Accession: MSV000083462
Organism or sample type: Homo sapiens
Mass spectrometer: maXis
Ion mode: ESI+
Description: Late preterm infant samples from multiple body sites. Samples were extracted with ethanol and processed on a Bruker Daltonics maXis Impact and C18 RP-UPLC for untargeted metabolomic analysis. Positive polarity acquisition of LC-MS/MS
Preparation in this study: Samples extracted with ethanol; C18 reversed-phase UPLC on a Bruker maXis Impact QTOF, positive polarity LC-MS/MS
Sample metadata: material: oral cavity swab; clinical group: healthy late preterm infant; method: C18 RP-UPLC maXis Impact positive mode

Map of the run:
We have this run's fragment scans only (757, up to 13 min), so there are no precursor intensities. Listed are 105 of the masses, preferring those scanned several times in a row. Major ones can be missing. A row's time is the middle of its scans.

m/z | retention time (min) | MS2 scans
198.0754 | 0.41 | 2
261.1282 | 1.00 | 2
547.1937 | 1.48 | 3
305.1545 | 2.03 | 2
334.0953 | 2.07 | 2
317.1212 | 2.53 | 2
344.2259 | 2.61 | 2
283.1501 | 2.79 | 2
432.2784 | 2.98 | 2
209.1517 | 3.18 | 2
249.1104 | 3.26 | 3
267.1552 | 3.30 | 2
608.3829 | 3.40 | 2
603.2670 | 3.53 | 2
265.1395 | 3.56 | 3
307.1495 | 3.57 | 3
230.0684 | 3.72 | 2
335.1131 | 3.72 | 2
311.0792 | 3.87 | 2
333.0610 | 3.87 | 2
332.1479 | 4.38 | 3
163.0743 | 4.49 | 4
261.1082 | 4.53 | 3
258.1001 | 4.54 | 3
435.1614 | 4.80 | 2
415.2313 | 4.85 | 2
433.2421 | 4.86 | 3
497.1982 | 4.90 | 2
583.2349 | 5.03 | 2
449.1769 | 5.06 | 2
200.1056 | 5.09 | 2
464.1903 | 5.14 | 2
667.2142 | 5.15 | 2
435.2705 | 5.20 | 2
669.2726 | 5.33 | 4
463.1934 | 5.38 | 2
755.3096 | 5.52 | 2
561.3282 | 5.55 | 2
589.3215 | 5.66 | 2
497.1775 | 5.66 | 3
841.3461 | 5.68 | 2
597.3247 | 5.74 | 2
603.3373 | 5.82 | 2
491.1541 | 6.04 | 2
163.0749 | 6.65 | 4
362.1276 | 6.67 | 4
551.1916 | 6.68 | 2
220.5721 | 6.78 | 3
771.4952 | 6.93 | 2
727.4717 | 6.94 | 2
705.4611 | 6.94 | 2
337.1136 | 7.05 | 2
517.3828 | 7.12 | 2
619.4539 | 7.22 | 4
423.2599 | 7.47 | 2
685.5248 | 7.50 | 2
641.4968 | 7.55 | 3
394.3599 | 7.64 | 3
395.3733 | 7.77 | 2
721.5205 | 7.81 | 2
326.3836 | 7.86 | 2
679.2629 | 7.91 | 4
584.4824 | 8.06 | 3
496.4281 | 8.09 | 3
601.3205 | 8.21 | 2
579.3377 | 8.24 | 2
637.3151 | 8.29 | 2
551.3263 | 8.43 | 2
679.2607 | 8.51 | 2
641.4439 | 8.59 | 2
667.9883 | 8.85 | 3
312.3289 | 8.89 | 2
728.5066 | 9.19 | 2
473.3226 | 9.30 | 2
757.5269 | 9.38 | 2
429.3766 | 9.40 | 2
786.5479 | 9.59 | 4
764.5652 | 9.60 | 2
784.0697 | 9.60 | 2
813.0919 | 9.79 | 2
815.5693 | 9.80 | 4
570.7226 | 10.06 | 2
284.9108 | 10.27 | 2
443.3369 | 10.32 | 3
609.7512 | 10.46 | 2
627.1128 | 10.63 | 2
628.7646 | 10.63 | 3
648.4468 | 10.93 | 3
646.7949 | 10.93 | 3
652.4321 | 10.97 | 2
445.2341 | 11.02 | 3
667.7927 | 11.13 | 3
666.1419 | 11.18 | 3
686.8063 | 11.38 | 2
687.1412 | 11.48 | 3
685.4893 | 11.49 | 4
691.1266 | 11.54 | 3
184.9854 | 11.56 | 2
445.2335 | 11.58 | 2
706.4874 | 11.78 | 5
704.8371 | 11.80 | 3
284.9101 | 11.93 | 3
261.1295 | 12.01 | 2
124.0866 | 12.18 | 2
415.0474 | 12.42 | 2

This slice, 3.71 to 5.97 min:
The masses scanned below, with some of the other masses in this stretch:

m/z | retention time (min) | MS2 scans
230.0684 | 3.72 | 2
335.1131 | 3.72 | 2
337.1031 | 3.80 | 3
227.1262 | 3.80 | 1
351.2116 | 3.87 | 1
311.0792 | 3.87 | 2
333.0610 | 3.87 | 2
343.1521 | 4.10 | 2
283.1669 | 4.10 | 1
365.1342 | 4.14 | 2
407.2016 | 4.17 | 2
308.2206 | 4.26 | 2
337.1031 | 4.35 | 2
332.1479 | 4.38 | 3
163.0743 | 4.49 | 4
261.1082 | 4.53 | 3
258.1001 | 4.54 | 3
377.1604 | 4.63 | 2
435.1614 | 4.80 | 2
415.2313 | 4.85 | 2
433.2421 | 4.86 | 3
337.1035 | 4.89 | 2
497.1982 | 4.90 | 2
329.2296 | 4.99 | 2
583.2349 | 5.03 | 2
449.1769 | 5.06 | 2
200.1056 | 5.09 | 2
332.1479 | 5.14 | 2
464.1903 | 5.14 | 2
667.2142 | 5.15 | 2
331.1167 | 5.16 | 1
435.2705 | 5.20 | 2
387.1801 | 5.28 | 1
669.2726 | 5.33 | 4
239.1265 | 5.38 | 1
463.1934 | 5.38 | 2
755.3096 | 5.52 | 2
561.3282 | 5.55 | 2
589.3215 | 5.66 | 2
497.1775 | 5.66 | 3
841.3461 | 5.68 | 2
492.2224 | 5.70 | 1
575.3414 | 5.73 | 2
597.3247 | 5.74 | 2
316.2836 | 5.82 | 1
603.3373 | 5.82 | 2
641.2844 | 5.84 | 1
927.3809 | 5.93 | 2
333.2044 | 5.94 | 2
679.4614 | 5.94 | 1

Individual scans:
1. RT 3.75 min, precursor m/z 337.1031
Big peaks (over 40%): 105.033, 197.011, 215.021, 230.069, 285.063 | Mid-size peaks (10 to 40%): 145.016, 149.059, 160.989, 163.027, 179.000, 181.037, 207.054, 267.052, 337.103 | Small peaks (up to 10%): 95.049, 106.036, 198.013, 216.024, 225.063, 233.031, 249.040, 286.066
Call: Likely Diethylene glycol dibenzoate, O=C(OCCOCCOC(=O)c1ccccc1)c1ccccc1 (C18H18O5, [M+Na]+). Some main peaks are unassigned, so the spectrum may be mixed.

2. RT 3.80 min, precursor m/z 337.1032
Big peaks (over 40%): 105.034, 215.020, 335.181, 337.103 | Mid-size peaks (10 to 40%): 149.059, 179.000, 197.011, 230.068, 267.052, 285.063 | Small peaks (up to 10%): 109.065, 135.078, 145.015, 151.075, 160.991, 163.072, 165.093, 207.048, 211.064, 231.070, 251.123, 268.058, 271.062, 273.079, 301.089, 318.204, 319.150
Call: Likely Diethylene glycol dibenzoate, O=C(OCCOCCOC(=O)c1ccccc1)c1ccccc1 (C18H18O5, [M+Na]+).

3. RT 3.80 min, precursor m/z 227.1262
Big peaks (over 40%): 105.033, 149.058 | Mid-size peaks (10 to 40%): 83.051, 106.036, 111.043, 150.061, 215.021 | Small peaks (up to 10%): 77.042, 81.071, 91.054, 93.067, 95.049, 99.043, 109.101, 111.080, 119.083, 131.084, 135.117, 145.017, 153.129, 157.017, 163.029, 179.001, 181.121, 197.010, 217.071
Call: Likely formula C12H18O4 ([M+H]+, ion C12H19O4+). This scan alone may not settle the call.
Peak formulas, by exact mass: m/z 81.071 C6H9+; m/z 83.051 C5H7O+; m/z 91.054 C7H7+; m/z 95.049 C6H7O+; m/z 99.043 C5H7O2+; m/z 105.033 C7H5O+; m/z 109.101 C8H13+; m/z 111.043 C6H7O2+; m/z 111.080 C7H11O+; m/z 131.084 C10H11+; m/z 135.117 C10H15+ loss of C2H4O4; m/z 149.058 C9H9O2+; m/z 153.129 C10H17O+ loss of C2H2O3; m/z 181.121 C11H17O2+ loss of CH2O2

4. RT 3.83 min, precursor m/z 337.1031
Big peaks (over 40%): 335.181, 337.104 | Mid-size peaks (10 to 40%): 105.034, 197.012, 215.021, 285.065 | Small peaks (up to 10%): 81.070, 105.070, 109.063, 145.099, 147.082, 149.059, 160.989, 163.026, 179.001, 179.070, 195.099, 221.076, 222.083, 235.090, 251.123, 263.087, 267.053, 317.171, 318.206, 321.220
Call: Ion formula probably C18H18NaO5+. This scan alone may not settle the call.

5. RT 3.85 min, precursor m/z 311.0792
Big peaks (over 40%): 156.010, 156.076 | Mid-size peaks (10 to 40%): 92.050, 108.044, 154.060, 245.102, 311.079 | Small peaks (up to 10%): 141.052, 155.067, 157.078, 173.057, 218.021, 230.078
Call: Tentatively Sulfadimethoxine, COc1cc(NS(=O)(=O)c2ccc(N)cc2)nc(OC)n1 (C12H14N4O4S, [M+H]+). This scan alone may not settle the call.
Possible structures for C12H14N4O4S [M+H]+ (probability): Sulfadimethoxine, COc1cc(NS(=O)(=O)c2ccc(N)cc2)nc(OC)n1 0.67; sulphamoprine, COc1cc(OC)nc(NS(=O)(=O)c2ccc(N)cc2)n1 0.08; Sulfadoxine, COc1ncnc(NS(=O)(=O)c2ccc(N)cc2)c1OC 0.04; something else 0.21
Peak formulas, by exact mass: m/z 92.050 C6H6N+; m/z 108.044 C6H6NO+; m/z 154.060 C6H8N3O2+; m/z 156.076 C6H10N3O2+; m/z 173.057 C6H9N2O4+; m/z 245.102 C12H13N4O2+ loss of H2O2S; m/z 311.079 C12H15N4O4S+ (precursor)

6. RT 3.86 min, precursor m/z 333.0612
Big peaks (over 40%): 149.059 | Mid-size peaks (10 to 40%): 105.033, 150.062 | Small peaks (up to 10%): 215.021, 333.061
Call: Comes out with scan 5, and the two masses fit one molecule, C12H14N4O4S, as [M+H]+ there and [M+Na]+ here. Likely Sulfadimethoxine, COc1cc(NS(=O)(=O)c2ccc(N)cc2)nc(OC)n1 (C12H14N4O4S, [M+Na]+). Another ion of the same compound would help confirm this.

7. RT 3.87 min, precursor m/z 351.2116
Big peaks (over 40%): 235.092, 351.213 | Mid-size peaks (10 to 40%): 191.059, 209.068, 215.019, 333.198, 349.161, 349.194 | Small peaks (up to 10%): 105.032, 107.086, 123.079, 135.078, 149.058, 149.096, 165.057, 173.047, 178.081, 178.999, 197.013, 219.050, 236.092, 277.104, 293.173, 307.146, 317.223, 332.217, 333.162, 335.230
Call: Ion formula probably C18H32NaO5+. This scan alone may not settle the call.

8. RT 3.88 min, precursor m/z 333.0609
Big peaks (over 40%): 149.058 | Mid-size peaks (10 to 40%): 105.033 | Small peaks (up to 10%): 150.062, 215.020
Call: Appears at about the same time as scan 5, and the two masses fit one molecule, C12H14N4O4S, as [M+H]+ there and [M+Na]+ here. Tentatively Sulfadimethoxine, COc1cc(NS(=O)(=O)c2ccc(N)cc2)nc(OC)n1 (C12H14N4O4S, [M+Na]+). Likely class: Benzene and substituted derivatives. Another ion of the same compound would help confirm this.

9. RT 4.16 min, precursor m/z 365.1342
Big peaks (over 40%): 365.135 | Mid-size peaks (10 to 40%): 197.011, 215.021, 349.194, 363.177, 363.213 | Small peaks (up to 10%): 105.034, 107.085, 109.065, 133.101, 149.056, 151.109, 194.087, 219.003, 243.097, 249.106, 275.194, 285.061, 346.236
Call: Ion formula probably C20H22NaO5+. This scan alone may not settle the call.

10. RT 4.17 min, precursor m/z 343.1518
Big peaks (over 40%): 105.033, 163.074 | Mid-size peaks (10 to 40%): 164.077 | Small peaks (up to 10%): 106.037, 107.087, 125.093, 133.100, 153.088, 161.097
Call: Tentatively Di(propylene glycol) dibenzoate, CC(COCC(C)OC(=O)c1ccccc1)OC(=O)c1ccccc1 (C20H22O5, [M+H]+). Likely class: Benzene and substituted derivatives.
Possible structures for C20H22O5 [M+H]+ (probability): Di(propylene glycol) dibenzoate, CC(COCC(C)OC(=O)c1ccccc1)OC(=O)c1ccccc1 0.59; 2-(2-benzoyloxypropoxy)propyl benzoate, CC(COC(=O)c1ccccc1)OCC(C)OC(=O)c1ccccc1 0.11; 3-(3-benzoyloxypropoxy)propyl benzoate, O=C(OCCCOCCCOC(=O)c1ccccc1)c1ccccc1 0.10; 2-(1-benzoyloxypropan-2-yloxy)propyl benzoate, CC(COC(=O)c1ccccc1)OC(C)COC(=O)c1ccccc1 0.09; something else 0.11
Peak formulas, by exact mass: m/z 105.033 C7H5O+; m/z 107.087 C8H11+; m/z 133.100 C10H13+; m/z 161.097 C11H13O+; m/z 163.074 C10H11O2+

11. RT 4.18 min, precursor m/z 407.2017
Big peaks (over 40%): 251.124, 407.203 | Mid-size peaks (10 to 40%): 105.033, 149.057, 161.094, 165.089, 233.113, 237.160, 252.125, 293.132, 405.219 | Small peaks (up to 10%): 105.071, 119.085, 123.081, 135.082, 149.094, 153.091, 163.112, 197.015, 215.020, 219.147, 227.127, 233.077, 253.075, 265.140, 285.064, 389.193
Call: Ion formula probably C22H31O7+. This scan alone may not settle the call. Some main peaks are unassigned, so the spectrum may be mixed.

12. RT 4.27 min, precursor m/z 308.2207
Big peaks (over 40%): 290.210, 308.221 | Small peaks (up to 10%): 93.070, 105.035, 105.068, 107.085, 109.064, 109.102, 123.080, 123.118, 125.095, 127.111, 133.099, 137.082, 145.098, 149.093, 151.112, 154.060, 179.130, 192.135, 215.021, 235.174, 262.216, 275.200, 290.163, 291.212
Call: Likely formula C18H29NO3 ([M+H]+, ion C18H30NO3+). This scan alone may not settle the call.
Peak formulas, by exact mass: m/z 93.070 C7H9+; m/z 105.035 C7H5O+; m/z 107.085 C8H11+; m/z 109.064 C7H9O+; m/z 109.102 C8H13+; m/z 123.080 C8H11O+; m/z 123.118 C9H15+; m/z 125.095 C8H13O+; m/z 127.111 C8H15O+; m/z 151.112 C10H15O+; m/z 262.216 C17H28NO+ loss of CH2O2; m/z 290.210 C18H28NO2+ loss of H2O; m/z 308.221 C18H30NO3+ (precursor)

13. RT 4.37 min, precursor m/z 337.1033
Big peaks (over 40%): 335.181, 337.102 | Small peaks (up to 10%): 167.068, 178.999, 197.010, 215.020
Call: Ion formula probably C18H18NaO5+. This scan alone may not settle the call.

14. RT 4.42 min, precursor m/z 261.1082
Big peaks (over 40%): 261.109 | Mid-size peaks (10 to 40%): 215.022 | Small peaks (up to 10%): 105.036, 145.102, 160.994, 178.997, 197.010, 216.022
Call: Ion formula probably C13H18NaO4+. Another ion of the same compound would help confirm this.

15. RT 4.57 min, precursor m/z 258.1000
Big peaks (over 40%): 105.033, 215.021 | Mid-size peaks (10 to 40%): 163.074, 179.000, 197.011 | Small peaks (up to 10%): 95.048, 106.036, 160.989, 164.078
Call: Probably not a sample metabolite as such: calcium adduct ion, CaC10H20NO4+.

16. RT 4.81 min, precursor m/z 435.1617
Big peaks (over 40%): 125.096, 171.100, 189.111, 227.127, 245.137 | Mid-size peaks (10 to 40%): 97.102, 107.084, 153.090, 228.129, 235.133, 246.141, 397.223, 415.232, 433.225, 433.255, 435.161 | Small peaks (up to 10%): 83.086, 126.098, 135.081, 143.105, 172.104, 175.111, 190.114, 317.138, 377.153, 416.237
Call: Ion formula probably C20H28NaO9+. This scan alone may not settle the call.
Peak formulas, by exact mass: m/z 83.086 C6H11+; m/z 97.102 C7H13+; m/z 135.081 C9H11O+; m/z 189.111 C9H17O4+; m/z 435.161 C20H28NaO9+ (precursor)

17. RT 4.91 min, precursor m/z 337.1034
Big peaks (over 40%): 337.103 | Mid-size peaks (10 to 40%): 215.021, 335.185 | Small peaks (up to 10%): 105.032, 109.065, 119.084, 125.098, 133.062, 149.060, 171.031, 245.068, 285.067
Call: Ion formula probably C18H18NaO5+. This scan alone may not settle the call.

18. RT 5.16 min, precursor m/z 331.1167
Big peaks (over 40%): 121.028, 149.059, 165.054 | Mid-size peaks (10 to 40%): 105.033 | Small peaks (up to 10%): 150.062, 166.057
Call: Likely formula C18H18O6 ([M+H]+, ion C18H19O6+). Likely class: Benzene and substituted derivatives.
Possible structures for C18H18O6 [M+H]+ (probability): O=C(OCCOCCOC(=O)c1ccc(O)cc1)c1ccccc1 (in silico) 0.17; O=C(OCCOCCOC(=O)c1ccccc1O)c1ccccc1 (in silico) 0.06; something else 0.77
Peak formulas, by exact mass: m/z 105.033 C7H5O+; m/z 121.028 C7H5O2+; m/z 149.059 C9H9O2+; m/z 165.054 C9H9O3+

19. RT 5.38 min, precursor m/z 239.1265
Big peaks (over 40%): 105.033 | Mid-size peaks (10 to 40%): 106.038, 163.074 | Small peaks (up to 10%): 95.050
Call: Likely formula C13H18O4 ([M+H]+, ion C13H19O4+).
Peak formulas, by exact mass: m/z 95.050 C6H7O+; m/z 105.033 C7H5O+; m/z 163.074 C10H11O2+ loss of C3H8O2

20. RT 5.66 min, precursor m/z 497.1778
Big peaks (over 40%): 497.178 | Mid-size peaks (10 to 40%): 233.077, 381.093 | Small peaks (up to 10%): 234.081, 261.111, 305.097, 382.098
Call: Likely formula C25H30O9 ([M+Na]+, ion C25H30NaO9+). Likely class: Benzene and substituted derivatives.
Peak formulas, by exact mass: m/z 233.077 C11H14NaO4+; m/z 305.097 C14H18NaO6+; m/z 381.093 C19H18NaO7+; m/z 497.178 C25H30NaO9+ (precursor)

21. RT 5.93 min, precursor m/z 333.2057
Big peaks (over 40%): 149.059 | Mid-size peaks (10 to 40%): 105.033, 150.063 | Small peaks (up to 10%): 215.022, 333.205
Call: Composition C18H30NaO4+; not identified further. Another ion of the same compound would help confirm this.

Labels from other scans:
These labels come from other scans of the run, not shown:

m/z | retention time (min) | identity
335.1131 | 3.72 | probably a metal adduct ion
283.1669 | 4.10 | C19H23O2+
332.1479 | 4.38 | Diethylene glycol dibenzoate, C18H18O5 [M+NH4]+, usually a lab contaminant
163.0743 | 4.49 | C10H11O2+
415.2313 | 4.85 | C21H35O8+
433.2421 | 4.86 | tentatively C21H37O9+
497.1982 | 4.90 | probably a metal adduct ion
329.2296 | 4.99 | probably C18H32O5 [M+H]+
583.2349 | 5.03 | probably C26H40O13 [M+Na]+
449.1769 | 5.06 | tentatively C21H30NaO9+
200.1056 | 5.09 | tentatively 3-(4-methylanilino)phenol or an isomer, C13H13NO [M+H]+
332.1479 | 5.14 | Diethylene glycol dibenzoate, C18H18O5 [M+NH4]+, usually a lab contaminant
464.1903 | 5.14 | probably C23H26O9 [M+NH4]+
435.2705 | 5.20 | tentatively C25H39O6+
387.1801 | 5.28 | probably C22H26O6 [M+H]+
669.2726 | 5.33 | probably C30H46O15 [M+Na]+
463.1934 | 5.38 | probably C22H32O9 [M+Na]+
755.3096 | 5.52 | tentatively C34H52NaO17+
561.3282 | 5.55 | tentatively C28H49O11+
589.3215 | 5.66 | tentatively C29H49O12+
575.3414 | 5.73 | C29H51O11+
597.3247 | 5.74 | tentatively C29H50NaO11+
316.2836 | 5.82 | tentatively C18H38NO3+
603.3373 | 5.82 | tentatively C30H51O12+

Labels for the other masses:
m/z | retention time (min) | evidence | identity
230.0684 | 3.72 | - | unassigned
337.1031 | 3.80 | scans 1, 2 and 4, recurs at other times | likely Diethylene glycol dibenzoate, C18H18O5 [M+Na]+ (the spectrum may be mixed), usually a lab contaminant (perhaps background, or a peak's tail)
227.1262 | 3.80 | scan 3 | probably C12H18O4 [M+H]+
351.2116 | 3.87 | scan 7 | tentatively C18H32NaO5+
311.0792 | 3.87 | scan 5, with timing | probably [M+H]+ of the molecule that gives 333.0610 (likely Sulfadimethoxine), often an added standard
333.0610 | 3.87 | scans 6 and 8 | likely Sulfadimethoxine, C12H14N4O4S [M+Na]+, often an added standard
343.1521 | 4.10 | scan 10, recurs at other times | tentatively Di(propylene glycol) dibenzoate, C20H22O5 [M+H]+, usually a lab contaminant (perhaps background, or a peak's tail)
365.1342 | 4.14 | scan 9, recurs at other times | tentatively C20H22NaO5+ (perhaps background, or a peak's tail)
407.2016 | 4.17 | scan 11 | tentatively C22H31O7+ (the spectrum may be mixed)
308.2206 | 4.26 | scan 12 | probably C18H29NO3 [M+H]+
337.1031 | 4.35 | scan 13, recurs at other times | tentatively C18H18NaO5+ (perhaps background, or a peak's tail)
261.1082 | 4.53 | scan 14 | tentatively C13H18NaO4+
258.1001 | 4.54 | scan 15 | probably a calcium adduct ion
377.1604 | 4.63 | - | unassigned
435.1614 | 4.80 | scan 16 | tentatively C20H28NaO9+
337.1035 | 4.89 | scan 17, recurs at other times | tentatively C18H18NaO5+ (perhaps background, or a peak's tail)
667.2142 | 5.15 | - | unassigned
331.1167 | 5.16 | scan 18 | probably C18H18O6 [M+H]+
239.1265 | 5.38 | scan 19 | probably C13H18O4 [M+H]+
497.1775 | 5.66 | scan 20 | probably C25H30O9 [M+Na]+
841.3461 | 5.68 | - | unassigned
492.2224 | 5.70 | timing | probably [M+NH4]+ of the molecule that gives 497.1775 (C25H30O9)
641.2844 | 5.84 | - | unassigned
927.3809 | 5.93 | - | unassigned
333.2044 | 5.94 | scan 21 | probably C18H30NaO4+
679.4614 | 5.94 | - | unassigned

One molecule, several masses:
- At 3.87 min, 2 masses probably come from one molecule, likely Sulfadimethoxine (C12H14N4O4S), often an added standard: 333.0610 [M+Na]+ and 311.0792 [M+H]+.
- At 5.66 min, 2 masses probably come from one molecule, C25H30O9: 497.1775 [M+Na]+ and 492.2224 [M+NH4]+.